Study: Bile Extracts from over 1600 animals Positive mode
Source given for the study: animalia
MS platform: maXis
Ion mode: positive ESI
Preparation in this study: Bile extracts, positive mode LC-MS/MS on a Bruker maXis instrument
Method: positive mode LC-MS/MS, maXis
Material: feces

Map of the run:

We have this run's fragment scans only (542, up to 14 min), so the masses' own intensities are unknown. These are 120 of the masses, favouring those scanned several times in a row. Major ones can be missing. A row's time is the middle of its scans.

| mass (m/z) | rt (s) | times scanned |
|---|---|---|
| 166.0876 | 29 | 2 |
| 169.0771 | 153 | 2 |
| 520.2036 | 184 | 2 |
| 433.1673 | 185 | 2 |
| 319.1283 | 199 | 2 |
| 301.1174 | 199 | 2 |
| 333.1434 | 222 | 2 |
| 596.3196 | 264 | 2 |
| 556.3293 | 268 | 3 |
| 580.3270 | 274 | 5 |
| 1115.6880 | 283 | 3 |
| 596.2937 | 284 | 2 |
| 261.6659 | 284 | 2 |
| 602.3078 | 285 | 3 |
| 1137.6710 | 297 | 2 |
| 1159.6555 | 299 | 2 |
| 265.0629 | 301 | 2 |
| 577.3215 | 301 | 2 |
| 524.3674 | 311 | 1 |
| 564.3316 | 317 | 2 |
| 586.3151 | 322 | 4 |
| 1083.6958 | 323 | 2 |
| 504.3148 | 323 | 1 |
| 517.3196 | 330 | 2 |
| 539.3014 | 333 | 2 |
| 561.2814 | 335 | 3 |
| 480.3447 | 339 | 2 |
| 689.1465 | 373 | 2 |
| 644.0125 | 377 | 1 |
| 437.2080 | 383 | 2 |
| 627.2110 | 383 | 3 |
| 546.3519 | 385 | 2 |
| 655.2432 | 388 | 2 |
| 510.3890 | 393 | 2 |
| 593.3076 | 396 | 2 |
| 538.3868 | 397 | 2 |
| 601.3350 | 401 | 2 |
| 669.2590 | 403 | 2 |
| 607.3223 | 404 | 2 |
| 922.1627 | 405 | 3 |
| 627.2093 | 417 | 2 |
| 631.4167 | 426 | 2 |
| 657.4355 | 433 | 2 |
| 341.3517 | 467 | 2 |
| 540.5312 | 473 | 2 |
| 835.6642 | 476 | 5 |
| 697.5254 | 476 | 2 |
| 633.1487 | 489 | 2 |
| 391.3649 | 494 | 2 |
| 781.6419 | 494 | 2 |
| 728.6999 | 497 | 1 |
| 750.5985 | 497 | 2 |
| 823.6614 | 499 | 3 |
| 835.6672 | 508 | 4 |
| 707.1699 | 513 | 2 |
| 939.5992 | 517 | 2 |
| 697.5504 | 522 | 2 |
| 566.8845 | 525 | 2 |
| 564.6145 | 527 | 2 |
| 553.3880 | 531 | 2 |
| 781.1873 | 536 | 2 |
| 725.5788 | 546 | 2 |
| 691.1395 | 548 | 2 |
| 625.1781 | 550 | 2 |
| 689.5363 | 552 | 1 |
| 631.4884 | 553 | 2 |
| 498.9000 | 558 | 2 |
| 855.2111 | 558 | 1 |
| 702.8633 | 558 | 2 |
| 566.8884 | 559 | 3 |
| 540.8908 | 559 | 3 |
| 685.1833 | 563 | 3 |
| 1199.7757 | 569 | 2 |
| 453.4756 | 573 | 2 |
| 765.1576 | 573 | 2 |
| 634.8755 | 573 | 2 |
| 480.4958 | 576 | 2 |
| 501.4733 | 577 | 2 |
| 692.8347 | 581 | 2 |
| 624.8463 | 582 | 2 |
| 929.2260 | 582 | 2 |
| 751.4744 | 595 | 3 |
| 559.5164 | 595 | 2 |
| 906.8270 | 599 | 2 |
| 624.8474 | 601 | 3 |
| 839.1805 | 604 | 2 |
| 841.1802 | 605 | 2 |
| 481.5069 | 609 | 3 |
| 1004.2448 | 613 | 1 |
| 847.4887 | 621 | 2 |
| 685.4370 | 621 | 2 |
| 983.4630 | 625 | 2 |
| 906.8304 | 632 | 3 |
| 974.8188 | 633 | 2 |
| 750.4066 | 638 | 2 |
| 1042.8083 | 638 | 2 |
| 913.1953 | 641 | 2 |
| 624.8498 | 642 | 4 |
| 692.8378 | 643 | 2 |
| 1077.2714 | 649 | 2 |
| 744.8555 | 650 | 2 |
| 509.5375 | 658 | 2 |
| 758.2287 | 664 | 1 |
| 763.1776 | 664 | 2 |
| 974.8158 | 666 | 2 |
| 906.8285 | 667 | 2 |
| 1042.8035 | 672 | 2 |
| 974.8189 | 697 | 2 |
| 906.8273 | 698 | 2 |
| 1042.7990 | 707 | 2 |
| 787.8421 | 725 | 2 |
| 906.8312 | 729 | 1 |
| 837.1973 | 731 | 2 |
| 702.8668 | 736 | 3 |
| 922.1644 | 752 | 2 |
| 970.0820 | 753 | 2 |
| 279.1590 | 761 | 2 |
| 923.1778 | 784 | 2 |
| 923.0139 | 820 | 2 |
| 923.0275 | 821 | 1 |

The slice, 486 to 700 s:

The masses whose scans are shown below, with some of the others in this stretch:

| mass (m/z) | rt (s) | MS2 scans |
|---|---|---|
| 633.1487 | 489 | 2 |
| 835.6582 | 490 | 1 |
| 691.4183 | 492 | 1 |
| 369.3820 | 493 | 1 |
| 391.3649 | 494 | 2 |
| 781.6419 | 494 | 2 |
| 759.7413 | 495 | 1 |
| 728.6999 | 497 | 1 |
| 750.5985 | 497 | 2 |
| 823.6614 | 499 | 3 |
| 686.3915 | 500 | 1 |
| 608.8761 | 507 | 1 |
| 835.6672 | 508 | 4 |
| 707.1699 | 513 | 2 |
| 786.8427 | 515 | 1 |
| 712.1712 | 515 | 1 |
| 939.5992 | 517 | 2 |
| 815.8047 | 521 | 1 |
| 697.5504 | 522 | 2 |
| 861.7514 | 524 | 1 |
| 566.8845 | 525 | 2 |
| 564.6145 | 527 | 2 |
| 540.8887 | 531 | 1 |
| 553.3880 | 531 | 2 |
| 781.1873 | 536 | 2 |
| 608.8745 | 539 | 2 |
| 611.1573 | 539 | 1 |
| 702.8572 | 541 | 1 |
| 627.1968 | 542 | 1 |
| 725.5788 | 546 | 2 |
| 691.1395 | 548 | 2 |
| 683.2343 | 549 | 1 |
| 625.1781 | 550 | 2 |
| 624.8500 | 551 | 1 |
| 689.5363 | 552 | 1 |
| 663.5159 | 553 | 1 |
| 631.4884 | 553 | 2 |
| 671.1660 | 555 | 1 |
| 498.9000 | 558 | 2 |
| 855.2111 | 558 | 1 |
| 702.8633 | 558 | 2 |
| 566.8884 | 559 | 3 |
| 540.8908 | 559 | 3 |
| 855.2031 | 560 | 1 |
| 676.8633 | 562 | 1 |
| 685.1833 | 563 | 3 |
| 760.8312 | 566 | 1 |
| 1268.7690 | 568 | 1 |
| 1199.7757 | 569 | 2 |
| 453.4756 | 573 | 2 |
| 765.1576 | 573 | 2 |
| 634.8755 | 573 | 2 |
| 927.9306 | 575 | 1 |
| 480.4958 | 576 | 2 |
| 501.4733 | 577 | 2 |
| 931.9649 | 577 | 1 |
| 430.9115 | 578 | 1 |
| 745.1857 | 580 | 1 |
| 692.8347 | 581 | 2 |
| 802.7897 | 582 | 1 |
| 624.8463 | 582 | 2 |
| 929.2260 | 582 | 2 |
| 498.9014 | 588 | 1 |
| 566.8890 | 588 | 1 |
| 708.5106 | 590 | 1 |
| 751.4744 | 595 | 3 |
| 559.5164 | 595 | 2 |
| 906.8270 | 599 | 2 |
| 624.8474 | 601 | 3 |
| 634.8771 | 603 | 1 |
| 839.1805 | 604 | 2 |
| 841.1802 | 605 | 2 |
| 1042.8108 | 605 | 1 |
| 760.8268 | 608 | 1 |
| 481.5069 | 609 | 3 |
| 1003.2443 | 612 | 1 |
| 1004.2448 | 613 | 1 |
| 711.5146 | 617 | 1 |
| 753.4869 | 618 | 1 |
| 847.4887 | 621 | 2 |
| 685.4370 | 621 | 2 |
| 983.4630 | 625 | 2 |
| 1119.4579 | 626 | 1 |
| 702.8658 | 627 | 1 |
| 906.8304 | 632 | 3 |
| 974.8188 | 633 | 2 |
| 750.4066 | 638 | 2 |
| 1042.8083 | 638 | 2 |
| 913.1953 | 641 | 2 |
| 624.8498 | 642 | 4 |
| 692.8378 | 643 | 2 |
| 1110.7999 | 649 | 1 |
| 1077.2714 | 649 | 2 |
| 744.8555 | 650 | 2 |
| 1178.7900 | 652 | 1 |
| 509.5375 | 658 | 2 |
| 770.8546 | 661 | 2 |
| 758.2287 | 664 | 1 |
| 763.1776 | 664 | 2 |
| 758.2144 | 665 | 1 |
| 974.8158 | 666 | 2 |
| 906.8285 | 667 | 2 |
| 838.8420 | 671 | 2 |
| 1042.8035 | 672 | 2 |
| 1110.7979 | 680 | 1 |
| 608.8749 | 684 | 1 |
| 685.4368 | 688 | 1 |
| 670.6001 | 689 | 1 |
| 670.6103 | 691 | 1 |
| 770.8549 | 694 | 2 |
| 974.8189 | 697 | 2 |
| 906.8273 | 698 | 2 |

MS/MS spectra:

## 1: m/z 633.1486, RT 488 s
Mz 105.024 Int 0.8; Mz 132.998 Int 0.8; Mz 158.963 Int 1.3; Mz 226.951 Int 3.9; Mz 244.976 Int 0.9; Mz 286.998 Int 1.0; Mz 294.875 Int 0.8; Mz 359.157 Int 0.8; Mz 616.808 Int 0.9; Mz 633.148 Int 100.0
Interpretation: Reads as siloxane background ion. A better scan would help confirm this. Estimated probability 0.93.

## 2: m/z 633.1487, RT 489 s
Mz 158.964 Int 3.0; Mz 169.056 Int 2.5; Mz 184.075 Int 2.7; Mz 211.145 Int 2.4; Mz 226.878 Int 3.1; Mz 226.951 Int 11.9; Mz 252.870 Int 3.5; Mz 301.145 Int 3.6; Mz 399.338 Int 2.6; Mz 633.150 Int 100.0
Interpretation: Reads as siloxane background ion. A better scan would help confirm this. Estimated probability 0.93.

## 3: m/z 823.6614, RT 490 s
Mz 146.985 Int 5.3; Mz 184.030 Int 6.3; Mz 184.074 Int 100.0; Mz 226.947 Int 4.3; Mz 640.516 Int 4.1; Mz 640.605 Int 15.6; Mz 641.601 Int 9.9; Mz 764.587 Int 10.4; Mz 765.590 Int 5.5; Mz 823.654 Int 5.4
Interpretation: Tentative composition C46H93N2NaO6P+. Estimated probability 0.89.
Peak assignments:
- 146.985 = C4H4O4P+
- 764.587 = C43H84NNaO6P+
- 765.590 = C42H83N2NaO6P+

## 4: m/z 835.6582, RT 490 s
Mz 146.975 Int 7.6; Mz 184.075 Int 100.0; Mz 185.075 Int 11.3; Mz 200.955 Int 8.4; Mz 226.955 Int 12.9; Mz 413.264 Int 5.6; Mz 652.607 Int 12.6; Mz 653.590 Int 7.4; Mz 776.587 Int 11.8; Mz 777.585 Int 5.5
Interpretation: Likely the lipid SM 44:5;O2 (C49H91N2O6P, [M+H]+). A better scan would help confirm this. Estimated probability 0.70.
Peak assignments:
- 184.075 = C12H10NO+
- 776.587 = C46H83NO6P+
- 777.585 = C45H82N2O6P+

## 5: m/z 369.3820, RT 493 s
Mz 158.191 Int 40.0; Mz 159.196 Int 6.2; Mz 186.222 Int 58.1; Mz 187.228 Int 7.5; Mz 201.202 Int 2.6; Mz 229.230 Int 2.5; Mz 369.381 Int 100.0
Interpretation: Likely 1-decyl-3-dodecylurea, CCCCCCCCCCCCNC(=O)NCCCCCCCCCC or a close isomer (C23H48N2O, [M+H]+). Estimated probability 0.78. Class: Organic carbonic acids and derivatives.
Peak assignments:
- 158.191 = C10H24N+
- 186.222 = C12H28N+
- 369.381 = precursor

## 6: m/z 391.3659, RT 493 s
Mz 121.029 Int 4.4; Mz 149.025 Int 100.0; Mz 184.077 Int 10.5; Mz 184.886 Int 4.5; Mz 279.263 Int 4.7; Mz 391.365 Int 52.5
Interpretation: Elutes with scan 5, and together they fit one molecule, C23H48N2O, as [M+H]+ there and [M+Na]+ here. So this ion is probably C23H48N2NaO+.

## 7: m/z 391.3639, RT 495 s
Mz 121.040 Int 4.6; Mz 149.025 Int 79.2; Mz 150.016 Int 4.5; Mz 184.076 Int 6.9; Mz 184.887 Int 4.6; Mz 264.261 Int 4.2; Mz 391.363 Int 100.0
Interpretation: Appears at about the same time as scan 5, and the two masses fit one molecule, C23H48N2O, as [M+H]+ there and [M+Na]+ here. The ion is then C23H48N2NaO+.

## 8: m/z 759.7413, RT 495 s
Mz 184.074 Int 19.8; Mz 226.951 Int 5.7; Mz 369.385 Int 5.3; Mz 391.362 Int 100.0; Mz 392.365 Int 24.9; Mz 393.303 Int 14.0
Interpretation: Appears at about the same time as scan 5, and together they fit one molecule, C23H48N2O, as [M+H]+ there and [2M+Na]+ here. Likely 1-decyl-3-dodecylurea, CCCCCCCCCCCCNC(=O)NCCCCCCCCCC or a close isomer (C23H48N2O, [2M+Na]+). Estimated probability 0.73. Class: Organic carbonic acids and derivatives. This ion alone may not settle the call.
Peak assignments:
- 369.385 = C23H49N2O+
- 391.362 = C23H48N2NaO+

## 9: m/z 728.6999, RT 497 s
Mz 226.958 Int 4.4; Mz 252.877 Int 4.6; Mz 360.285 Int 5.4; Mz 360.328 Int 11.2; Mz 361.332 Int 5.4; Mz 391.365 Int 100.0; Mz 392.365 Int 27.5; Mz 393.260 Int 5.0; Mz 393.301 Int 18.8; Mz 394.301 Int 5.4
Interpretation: Formula candidates: C47H90N3O2+ 0.39. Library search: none.

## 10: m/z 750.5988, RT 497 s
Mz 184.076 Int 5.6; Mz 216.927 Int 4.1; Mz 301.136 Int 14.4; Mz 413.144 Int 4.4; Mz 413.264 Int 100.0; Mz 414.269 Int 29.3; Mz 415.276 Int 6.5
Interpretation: Tentative composition C41H82NO10+. What was isolated is the M+2 isotope of that ion. Estimated probability 0.53.

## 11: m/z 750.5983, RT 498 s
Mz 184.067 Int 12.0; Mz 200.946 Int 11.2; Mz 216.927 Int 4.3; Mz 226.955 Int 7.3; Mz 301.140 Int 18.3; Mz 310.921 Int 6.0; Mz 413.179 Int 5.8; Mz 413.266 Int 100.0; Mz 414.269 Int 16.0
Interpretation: Tentative composition C41H82NO10+. What was isolated is the M+2 isotope of that ion.

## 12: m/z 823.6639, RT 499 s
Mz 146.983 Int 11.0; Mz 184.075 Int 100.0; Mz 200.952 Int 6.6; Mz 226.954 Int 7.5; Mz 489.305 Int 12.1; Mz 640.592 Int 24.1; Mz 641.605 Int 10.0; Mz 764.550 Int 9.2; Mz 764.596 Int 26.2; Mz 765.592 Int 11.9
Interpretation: Tentative composition C46H93N2NaO6P+. Estimated probability 0.89.
Peak assignments:
- 764.596 = C43H84NNaO6P+
- 765.592 = C42H83N2NaO6P+

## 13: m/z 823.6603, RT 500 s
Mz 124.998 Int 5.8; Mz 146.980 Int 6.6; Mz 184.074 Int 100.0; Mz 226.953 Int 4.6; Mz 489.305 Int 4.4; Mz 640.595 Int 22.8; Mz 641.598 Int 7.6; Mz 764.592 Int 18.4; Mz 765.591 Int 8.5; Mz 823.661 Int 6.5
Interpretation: Tentative composition C46H93N2NaO6P+. Estimated probability 0.89.
Peak assignments:
- 124.998 = C4HN2O3+
- 764.592 = C43H84NNaO6P+
- 765.591 = C42H83N2NaO6P+
- 823.661 = precursor

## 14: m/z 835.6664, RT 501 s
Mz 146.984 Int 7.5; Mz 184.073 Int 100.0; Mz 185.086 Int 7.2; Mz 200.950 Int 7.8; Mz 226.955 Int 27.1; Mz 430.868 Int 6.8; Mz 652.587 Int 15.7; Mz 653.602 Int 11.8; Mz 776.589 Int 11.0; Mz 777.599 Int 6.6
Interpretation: Likely the lipid SM 44:5;O2 (C49H91N2O6P, [M+H]+). Estimated probability 0.76.
Peak assignments:
- 146.984 = C4H4O4P+
- 184.073 = C5H15NO4P+
- 776.589 = C46H83NO6P+

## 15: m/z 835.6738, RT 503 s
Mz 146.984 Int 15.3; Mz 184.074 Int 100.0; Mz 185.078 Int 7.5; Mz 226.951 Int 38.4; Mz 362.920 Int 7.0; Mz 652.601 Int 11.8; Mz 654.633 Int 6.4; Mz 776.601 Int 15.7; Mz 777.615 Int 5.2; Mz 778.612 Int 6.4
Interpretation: Likely the lipid SM 44:5;O2 (C49H91N2O6P, [M+H]+). A better scan would help confirm this. Estimated probability 0.71.
Peak assignments:
- 146.984 = C4H4O4P+
- 652.601 = C44H78NO2+
- 776.601 = C46H83NO6P+
- 777.615 = C47H86O6P+
- 778.612 = C46H85NO6P+

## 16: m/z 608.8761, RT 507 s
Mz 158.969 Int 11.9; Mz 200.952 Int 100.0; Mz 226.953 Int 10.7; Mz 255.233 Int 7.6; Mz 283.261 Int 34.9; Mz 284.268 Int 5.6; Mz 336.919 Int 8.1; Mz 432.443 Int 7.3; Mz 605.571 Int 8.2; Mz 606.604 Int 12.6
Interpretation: Reads as inorganic or metal-containing ion. A better scan would help confirm this. Estimated probability 0.78.

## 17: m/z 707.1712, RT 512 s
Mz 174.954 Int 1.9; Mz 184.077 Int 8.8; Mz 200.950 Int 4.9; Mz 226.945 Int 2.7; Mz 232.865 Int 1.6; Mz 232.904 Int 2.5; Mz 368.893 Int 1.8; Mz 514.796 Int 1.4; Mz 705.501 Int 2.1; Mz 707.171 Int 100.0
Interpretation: Reads as siloxane background ion. A better scan would help confirm this. Estimated probability 0.93.

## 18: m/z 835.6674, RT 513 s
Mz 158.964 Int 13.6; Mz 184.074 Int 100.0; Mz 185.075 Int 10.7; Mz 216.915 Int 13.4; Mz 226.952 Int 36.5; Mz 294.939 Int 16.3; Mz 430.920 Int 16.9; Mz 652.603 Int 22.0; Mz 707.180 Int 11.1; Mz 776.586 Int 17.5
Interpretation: Likely formula C49H91N2O6P ([M+H]+, ion C49H92N2O6P+).

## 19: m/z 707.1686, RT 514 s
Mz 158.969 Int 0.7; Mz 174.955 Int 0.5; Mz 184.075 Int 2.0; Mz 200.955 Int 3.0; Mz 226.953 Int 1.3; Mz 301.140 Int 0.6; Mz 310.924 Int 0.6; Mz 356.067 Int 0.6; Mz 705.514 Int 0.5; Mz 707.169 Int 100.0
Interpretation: Reads as siloxane background ion. A better scan would help confirm this. Estimated probability 0.93.

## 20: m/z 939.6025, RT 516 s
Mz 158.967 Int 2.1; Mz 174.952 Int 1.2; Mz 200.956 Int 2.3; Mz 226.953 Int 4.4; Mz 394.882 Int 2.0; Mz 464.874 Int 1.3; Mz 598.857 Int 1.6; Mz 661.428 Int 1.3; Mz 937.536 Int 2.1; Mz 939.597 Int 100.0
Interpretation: Tentative composition C51H88O13P+. A better scan would help confirm this.

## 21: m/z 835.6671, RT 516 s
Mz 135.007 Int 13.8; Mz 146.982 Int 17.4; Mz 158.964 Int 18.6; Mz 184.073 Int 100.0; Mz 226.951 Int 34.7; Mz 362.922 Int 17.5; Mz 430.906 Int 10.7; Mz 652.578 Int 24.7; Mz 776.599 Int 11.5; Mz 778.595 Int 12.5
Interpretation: Likely formula C49H91N2O6P ([M+H]+, ion C49H92N2O6P+). Estimated probability 0.76. Class: Sphingolipids.
Peak assignments:
- 146.982 = C4H4O4P+
- 184.073 = C5H15NO4P+
- 776.599 = C46H83NO6P+

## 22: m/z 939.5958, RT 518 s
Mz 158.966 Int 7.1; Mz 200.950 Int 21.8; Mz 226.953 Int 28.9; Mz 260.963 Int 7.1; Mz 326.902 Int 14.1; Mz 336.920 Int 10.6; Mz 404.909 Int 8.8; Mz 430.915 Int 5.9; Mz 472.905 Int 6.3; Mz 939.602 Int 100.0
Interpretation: Tentative composition C51H88O13P+. A better scan would help confirm this.

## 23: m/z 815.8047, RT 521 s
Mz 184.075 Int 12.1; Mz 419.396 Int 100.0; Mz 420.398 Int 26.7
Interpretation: Tentative composition C50H104N4NaO2+. This ion alone may not settle the call. Estimated probability 0.78.

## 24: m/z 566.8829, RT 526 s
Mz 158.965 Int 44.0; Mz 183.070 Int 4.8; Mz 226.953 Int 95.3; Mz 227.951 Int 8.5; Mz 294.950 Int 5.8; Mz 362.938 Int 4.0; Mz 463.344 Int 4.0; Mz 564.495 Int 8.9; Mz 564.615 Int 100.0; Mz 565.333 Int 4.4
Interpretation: Reads as inorganic or metal-containing ion. Estimated probability 0.80.

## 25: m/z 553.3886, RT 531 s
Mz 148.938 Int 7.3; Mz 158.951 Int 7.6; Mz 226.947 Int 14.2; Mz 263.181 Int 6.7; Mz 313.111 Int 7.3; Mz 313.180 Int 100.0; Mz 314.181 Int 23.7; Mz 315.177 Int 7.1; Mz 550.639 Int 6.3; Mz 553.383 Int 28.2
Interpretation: Tentative composition C30H58NaO5S+. Estimated probability 0.67.
Peak assignments:
- 313.180 = C15H30NaO3S+
- 553.383 = precursor
Structure candidates for C30H58O5S [M+Na]+, most likely first:
- Didodecyl 3,3'-sulphinylbispropionate, CCCCCCCCCCCCOC(=O)CC[S+]([O-])CCC(=O)OCCCCCCCCCCCC: 0.35
- none of these: 0.65

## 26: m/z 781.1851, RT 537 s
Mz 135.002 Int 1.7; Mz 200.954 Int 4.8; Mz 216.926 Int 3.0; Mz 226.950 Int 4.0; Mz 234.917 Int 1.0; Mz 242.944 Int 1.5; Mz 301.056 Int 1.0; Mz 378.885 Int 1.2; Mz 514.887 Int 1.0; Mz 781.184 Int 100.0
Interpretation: Reads as siloxane background ion. A better scan would help confirm this. Estimated probability 0.93.

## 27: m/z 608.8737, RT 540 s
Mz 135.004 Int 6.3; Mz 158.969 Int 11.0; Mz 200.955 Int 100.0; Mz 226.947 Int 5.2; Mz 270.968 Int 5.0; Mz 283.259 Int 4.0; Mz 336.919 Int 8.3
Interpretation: Reads as inorganic or metal-containing ion. Estimated probability 0.80.

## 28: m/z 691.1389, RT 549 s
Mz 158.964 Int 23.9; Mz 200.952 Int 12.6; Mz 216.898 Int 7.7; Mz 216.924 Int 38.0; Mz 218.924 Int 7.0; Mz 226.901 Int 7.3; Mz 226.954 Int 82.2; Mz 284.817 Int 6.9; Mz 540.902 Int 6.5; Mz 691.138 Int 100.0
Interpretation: Reads as inorganic or metal-containing ion. Estimated probability 0.80.

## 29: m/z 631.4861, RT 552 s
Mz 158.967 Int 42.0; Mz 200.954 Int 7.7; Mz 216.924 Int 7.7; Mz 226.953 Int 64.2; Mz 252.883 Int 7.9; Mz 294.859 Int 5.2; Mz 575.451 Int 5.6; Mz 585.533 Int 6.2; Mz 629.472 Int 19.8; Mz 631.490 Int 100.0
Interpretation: Composition C37H68NaO6+; not identified further. A better scan would help confirm this.

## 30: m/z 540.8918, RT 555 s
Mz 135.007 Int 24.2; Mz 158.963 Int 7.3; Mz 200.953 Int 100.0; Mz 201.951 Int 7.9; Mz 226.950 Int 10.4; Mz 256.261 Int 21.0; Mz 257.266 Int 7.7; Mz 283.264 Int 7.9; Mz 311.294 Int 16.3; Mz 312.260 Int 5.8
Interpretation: Reads as inorganic or metal-containing ion. Estimated probability 0.80.

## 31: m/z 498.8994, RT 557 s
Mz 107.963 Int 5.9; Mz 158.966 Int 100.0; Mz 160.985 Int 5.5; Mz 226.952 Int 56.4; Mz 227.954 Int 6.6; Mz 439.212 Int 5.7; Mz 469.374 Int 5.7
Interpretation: Reads as salt cluster ion. Estimated probability 0.80.

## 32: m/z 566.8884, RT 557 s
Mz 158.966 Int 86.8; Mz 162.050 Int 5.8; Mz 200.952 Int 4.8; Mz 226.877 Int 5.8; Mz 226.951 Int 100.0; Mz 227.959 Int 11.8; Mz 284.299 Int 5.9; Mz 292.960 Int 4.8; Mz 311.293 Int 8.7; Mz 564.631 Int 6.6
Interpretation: Reads as salt cluster ion. Estimated probability 0.80.

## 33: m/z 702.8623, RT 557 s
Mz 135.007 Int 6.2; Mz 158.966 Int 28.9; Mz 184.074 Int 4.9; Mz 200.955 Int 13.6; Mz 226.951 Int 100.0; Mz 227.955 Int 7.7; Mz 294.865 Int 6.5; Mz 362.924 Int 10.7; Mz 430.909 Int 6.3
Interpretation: Reads as salt cluster ion. Estimated probability 0.64.

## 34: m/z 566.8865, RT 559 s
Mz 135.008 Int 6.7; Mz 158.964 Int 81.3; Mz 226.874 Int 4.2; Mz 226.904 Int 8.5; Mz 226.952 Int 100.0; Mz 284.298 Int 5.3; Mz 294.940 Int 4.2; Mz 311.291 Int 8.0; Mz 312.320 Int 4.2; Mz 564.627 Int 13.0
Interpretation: Reads as salt cluster ion. Estimated probability 0.80.

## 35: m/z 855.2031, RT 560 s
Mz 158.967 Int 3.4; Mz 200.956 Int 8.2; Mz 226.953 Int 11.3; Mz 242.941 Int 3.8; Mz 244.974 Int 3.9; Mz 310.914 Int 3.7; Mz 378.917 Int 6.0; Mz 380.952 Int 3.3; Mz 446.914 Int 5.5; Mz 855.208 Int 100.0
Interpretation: Tentative composition C42H40NaO18+. A better scan would help confirm this.

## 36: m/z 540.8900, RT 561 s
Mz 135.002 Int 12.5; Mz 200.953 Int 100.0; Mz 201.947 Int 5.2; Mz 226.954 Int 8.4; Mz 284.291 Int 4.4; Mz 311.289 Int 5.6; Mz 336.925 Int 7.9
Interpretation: Reads as inorganic or metal-containing ion. Estimated probability 0.80.

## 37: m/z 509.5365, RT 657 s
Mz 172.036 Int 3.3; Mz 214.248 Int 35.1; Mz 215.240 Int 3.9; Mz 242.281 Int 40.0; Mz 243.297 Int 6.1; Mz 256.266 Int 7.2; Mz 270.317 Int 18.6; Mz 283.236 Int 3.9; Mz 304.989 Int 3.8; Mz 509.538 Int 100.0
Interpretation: Tentative composition C33H69N2O+. A better scan would help confirm this.

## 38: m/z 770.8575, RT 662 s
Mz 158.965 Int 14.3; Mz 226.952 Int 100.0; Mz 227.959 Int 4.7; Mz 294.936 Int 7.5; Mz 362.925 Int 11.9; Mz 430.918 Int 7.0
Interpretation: Probably not a sample metabolite as such: salt cluster ion, C11H7O18F6Na10+. Estimated probability 0.90.

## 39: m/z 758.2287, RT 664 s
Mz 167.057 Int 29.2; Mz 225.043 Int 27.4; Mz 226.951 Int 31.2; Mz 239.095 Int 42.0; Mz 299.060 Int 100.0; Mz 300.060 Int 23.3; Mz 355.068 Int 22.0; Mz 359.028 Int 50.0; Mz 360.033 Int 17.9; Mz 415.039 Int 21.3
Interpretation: Reads as siloxane background ion. Estimated probability 0.95.

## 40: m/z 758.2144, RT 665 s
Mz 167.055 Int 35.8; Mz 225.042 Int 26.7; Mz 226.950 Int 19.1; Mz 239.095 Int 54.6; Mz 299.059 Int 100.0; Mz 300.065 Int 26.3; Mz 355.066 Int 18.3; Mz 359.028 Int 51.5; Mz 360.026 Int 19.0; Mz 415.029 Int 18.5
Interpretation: Reads as siloxane background ion. Estimated probability 0.95.

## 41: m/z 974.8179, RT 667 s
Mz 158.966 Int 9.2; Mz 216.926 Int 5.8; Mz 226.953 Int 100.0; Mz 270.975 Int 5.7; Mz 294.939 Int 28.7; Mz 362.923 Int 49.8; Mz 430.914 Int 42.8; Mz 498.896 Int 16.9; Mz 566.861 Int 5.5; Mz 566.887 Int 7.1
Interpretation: Reads as salt cluster ion. Estimated probability 0.65.

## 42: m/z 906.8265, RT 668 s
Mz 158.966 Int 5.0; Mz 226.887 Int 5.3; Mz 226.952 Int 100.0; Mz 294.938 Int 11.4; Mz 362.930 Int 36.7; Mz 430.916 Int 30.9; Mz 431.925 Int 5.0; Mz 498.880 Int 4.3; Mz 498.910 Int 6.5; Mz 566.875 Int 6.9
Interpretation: Reads as salt cluster ion. Estimated probability 0.90.

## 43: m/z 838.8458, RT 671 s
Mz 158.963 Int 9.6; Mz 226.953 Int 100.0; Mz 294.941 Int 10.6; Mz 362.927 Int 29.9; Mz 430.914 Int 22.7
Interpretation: Probably not a sample metabolite as such: salt cluster ion, C12H8O20F6Na11+. Estimated probability 0.89.

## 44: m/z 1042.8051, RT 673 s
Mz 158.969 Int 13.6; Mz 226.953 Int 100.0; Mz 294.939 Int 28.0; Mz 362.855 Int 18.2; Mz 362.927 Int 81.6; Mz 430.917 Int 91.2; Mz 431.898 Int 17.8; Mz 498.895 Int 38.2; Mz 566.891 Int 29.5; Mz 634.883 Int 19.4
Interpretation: Reads as salt cluster ion. Estimated probability 0.94.

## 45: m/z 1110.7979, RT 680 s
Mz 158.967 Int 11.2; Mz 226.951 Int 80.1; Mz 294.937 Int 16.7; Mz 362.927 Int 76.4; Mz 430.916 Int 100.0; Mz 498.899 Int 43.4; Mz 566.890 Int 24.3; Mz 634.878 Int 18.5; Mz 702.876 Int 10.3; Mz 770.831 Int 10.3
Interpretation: Probably not a sample metabolite as such: salt cluster ion, C16H12O28F6Na15+. Estimated probability 0.90.

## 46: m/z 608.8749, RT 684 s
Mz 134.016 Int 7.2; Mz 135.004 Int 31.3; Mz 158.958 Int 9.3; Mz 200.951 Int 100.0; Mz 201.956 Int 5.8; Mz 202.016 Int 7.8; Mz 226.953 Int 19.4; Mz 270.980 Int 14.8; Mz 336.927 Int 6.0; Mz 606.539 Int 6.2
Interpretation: Reads as inorganic or metal-containing ion. Estimated probability 0.80.

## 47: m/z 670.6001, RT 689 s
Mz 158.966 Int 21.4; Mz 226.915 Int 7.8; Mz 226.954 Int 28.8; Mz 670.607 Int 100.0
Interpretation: Reads as inorganic or metal-containing ion. Estimated probability 0.80.

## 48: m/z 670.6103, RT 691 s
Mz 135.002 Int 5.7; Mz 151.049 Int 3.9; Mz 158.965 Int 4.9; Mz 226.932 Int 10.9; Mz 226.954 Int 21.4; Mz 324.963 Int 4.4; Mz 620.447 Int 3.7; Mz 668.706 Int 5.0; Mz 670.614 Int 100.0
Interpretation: Reads as inorganic or metal-containing ion. A better scan would help confirm this. Estimated probability 0.78.

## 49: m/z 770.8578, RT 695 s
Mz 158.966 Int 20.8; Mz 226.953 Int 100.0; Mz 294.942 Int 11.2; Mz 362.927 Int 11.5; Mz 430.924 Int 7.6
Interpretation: Probably not a sample metabolite as such: salt cluster ion, C11H7O18F6Na10+. Estimated probability 0.90.

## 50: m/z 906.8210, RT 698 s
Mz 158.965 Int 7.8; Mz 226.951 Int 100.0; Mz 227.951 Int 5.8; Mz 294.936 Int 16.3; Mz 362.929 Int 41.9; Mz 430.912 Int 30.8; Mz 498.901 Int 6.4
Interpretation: Reads as salt cluster ion. Estimated probability 0.90.

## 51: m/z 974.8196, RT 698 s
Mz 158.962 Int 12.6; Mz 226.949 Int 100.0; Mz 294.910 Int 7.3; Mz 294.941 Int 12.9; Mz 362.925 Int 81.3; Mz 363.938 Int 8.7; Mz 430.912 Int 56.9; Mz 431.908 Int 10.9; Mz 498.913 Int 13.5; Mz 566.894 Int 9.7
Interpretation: Tentative composition C63H108NO6+. A better scan would help confirm this. Much of the strong signal is not assigned to this ion.

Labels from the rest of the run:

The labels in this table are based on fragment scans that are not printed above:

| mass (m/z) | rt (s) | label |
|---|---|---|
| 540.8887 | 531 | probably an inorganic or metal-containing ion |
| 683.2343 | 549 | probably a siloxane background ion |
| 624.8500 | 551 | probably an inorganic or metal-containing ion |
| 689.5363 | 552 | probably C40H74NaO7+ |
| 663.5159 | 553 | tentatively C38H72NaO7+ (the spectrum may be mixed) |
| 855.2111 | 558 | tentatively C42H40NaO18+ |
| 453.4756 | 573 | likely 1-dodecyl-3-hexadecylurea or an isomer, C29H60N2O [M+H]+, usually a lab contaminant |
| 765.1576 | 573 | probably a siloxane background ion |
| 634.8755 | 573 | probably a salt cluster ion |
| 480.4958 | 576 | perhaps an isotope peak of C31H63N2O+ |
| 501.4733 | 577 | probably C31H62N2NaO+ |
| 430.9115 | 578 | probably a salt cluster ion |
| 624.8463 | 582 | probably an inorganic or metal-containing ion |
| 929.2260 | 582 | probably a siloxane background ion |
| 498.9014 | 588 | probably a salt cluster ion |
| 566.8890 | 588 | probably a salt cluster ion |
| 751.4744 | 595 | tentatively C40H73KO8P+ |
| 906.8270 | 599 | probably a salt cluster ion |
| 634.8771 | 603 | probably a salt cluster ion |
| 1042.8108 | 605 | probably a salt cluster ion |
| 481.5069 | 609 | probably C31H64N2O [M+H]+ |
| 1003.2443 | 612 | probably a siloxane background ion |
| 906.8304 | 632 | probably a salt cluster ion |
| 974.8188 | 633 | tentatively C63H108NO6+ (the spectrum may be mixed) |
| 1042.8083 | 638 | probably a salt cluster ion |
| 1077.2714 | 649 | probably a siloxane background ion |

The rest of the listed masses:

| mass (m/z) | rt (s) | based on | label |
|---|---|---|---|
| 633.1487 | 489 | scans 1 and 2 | probably a siloxane background ion |
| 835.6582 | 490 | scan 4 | likely SM 44:5;O2, C49H91N2O6P [M+H]+ |
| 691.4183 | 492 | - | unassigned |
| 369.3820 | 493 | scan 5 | likely 1-decyl-3-dodecylurea or an isomer, C23H48N2O [M+H]+, usually a lab contaminant |
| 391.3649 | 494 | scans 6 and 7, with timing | probably [M+Na]+ of the molecule that gives 369.3820 (likely 1-decyl-3-dodecylurea or an isomer), usually a lab contaminant |
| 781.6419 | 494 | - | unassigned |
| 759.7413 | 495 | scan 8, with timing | probably [2M+Na]+ of the molecule that gives 369.3820 (likely 1-decyl-3-dodecylurea or an isomer), usually a lab contaminant |
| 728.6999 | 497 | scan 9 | unassigned |
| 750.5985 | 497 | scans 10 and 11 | perhaps an isotope peak of C41H82NO10+ |
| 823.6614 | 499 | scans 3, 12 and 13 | tentatively C46H93N2NaO6P+ |
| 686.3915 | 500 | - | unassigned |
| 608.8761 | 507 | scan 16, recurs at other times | probably an inorganic or metal-containing ion (perhaps background, or a peak's tail) |
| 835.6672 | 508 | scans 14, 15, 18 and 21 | likely SM 44:5;O2, C49H91N2O6P [M+H]+ |
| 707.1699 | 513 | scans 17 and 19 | probably a siloxane background ion |
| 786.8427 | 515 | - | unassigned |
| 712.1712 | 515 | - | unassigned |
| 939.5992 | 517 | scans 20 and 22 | tentatively C51H88O13P+ |
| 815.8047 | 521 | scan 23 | tentatively C50H104N4NaO2+ |
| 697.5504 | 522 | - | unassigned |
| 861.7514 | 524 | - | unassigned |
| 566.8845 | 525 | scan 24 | probably an inorganic or metal-containing ion |
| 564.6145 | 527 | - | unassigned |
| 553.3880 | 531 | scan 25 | tentatively C30H58NaO5S+ |
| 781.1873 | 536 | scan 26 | probably a siloxane background ion |
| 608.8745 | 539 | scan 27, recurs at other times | probably an inorganic or metal-containing ion (perhaps background, or a peak's tail) |
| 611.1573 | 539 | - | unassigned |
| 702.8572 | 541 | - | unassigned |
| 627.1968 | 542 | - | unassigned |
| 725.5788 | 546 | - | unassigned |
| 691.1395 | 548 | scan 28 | probably an inorganic or metal-containing ion |
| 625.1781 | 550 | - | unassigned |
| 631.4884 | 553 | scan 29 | probably C37H68NaO6+ |
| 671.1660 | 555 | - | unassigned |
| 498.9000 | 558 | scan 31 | probably a salt cluster ion |
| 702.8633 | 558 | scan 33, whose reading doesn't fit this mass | unassigned |
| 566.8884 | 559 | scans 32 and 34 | probably a salt cluster ion |
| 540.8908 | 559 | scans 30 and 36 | probably an inorganic or metal-containing ion |
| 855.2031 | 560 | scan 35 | tentatively C42H40NaO18+ |
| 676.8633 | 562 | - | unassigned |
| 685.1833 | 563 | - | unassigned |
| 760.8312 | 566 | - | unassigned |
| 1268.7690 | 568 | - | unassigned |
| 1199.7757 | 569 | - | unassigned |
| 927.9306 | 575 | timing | probably [2M+Na]+ of the molecule that gives 453.4756 (likely 1-dodecyl-3-hexadecylurea or an isomer), usually a lab contaminant |
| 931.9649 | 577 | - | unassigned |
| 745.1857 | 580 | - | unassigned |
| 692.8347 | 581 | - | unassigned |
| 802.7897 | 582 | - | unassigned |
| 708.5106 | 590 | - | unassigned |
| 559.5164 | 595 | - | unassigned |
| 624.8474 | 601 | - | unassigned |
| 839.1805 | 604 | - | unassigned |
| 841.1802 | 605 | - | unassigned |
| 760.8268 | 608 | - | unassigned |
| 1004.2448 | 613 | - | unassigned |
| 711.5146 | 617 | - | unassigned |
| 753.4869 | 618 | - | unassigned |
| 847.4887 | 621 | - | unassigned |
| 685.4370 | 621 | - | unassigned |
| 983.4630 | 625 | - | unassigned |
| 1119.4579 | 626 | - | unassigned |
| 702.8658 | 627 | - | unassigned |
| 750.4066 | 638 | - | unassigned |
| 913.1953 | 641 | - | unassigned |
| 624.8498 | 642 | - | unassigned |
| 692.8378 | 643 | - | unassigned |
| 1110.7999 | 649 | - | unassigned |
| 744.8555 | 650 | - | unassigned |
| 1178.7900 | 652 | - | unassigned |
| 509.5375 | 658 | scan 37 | tentatively C33H69N2O+ |
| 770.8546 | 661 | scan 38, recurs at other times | probably a salt cluster ion (perhaps background, or a peak's tail) |
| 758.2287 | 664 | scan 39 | probably a siloxane background ion |
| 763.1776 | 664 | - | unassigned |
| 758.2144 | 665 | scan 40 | probably a siloxane background ion |
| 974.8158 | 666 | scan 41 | probably a salt cluster ion |
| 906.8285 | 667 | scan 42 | probably a salt cluster ion |
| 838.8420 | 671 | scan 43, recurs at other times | probably a salt cluster ion (perhaps background, or a peak's tail) |
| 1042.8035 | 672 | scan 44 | probably a salt cluster ion |
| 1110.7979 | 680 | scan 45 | probably a salt cluster ion |
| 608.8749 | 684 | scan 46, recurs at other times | probably an inorganic or metal-containing ion (perhaps background, or a peak's tail) |
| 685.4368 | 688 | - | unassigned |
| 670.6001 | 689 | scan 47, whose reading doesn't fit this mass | unassigned |
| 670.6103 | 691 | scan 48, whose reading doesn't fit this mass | unassigned |
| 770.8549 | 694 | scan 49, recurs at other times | probably a salt cluster ion (perhaps background, or a peak's tail) |
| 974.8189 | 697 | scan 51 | tentatively C63H108NO6+ (the spectrum may be mixed) |
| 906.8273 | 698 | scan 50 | probably a salt cluster ion |

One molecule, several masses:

- At 493 s, 3 masses probably come from one molecule, likely 1-decyl-3-dodecylurea or an isomer (C23H48N2O), usually a lab contaminant: 369.3820 [M+H]+, 391.3649 [M+Na]+ and 759.7413 [2M+Na]+.
- At 573 s, 2 masses probably come from one molecule, likely 1-dodecyl-3-hexadecylurea or an isomer (C29H60N2O), usually a lab contaminant: 453.4756 [M+H]+ and 927.9306 [2M+Na]+.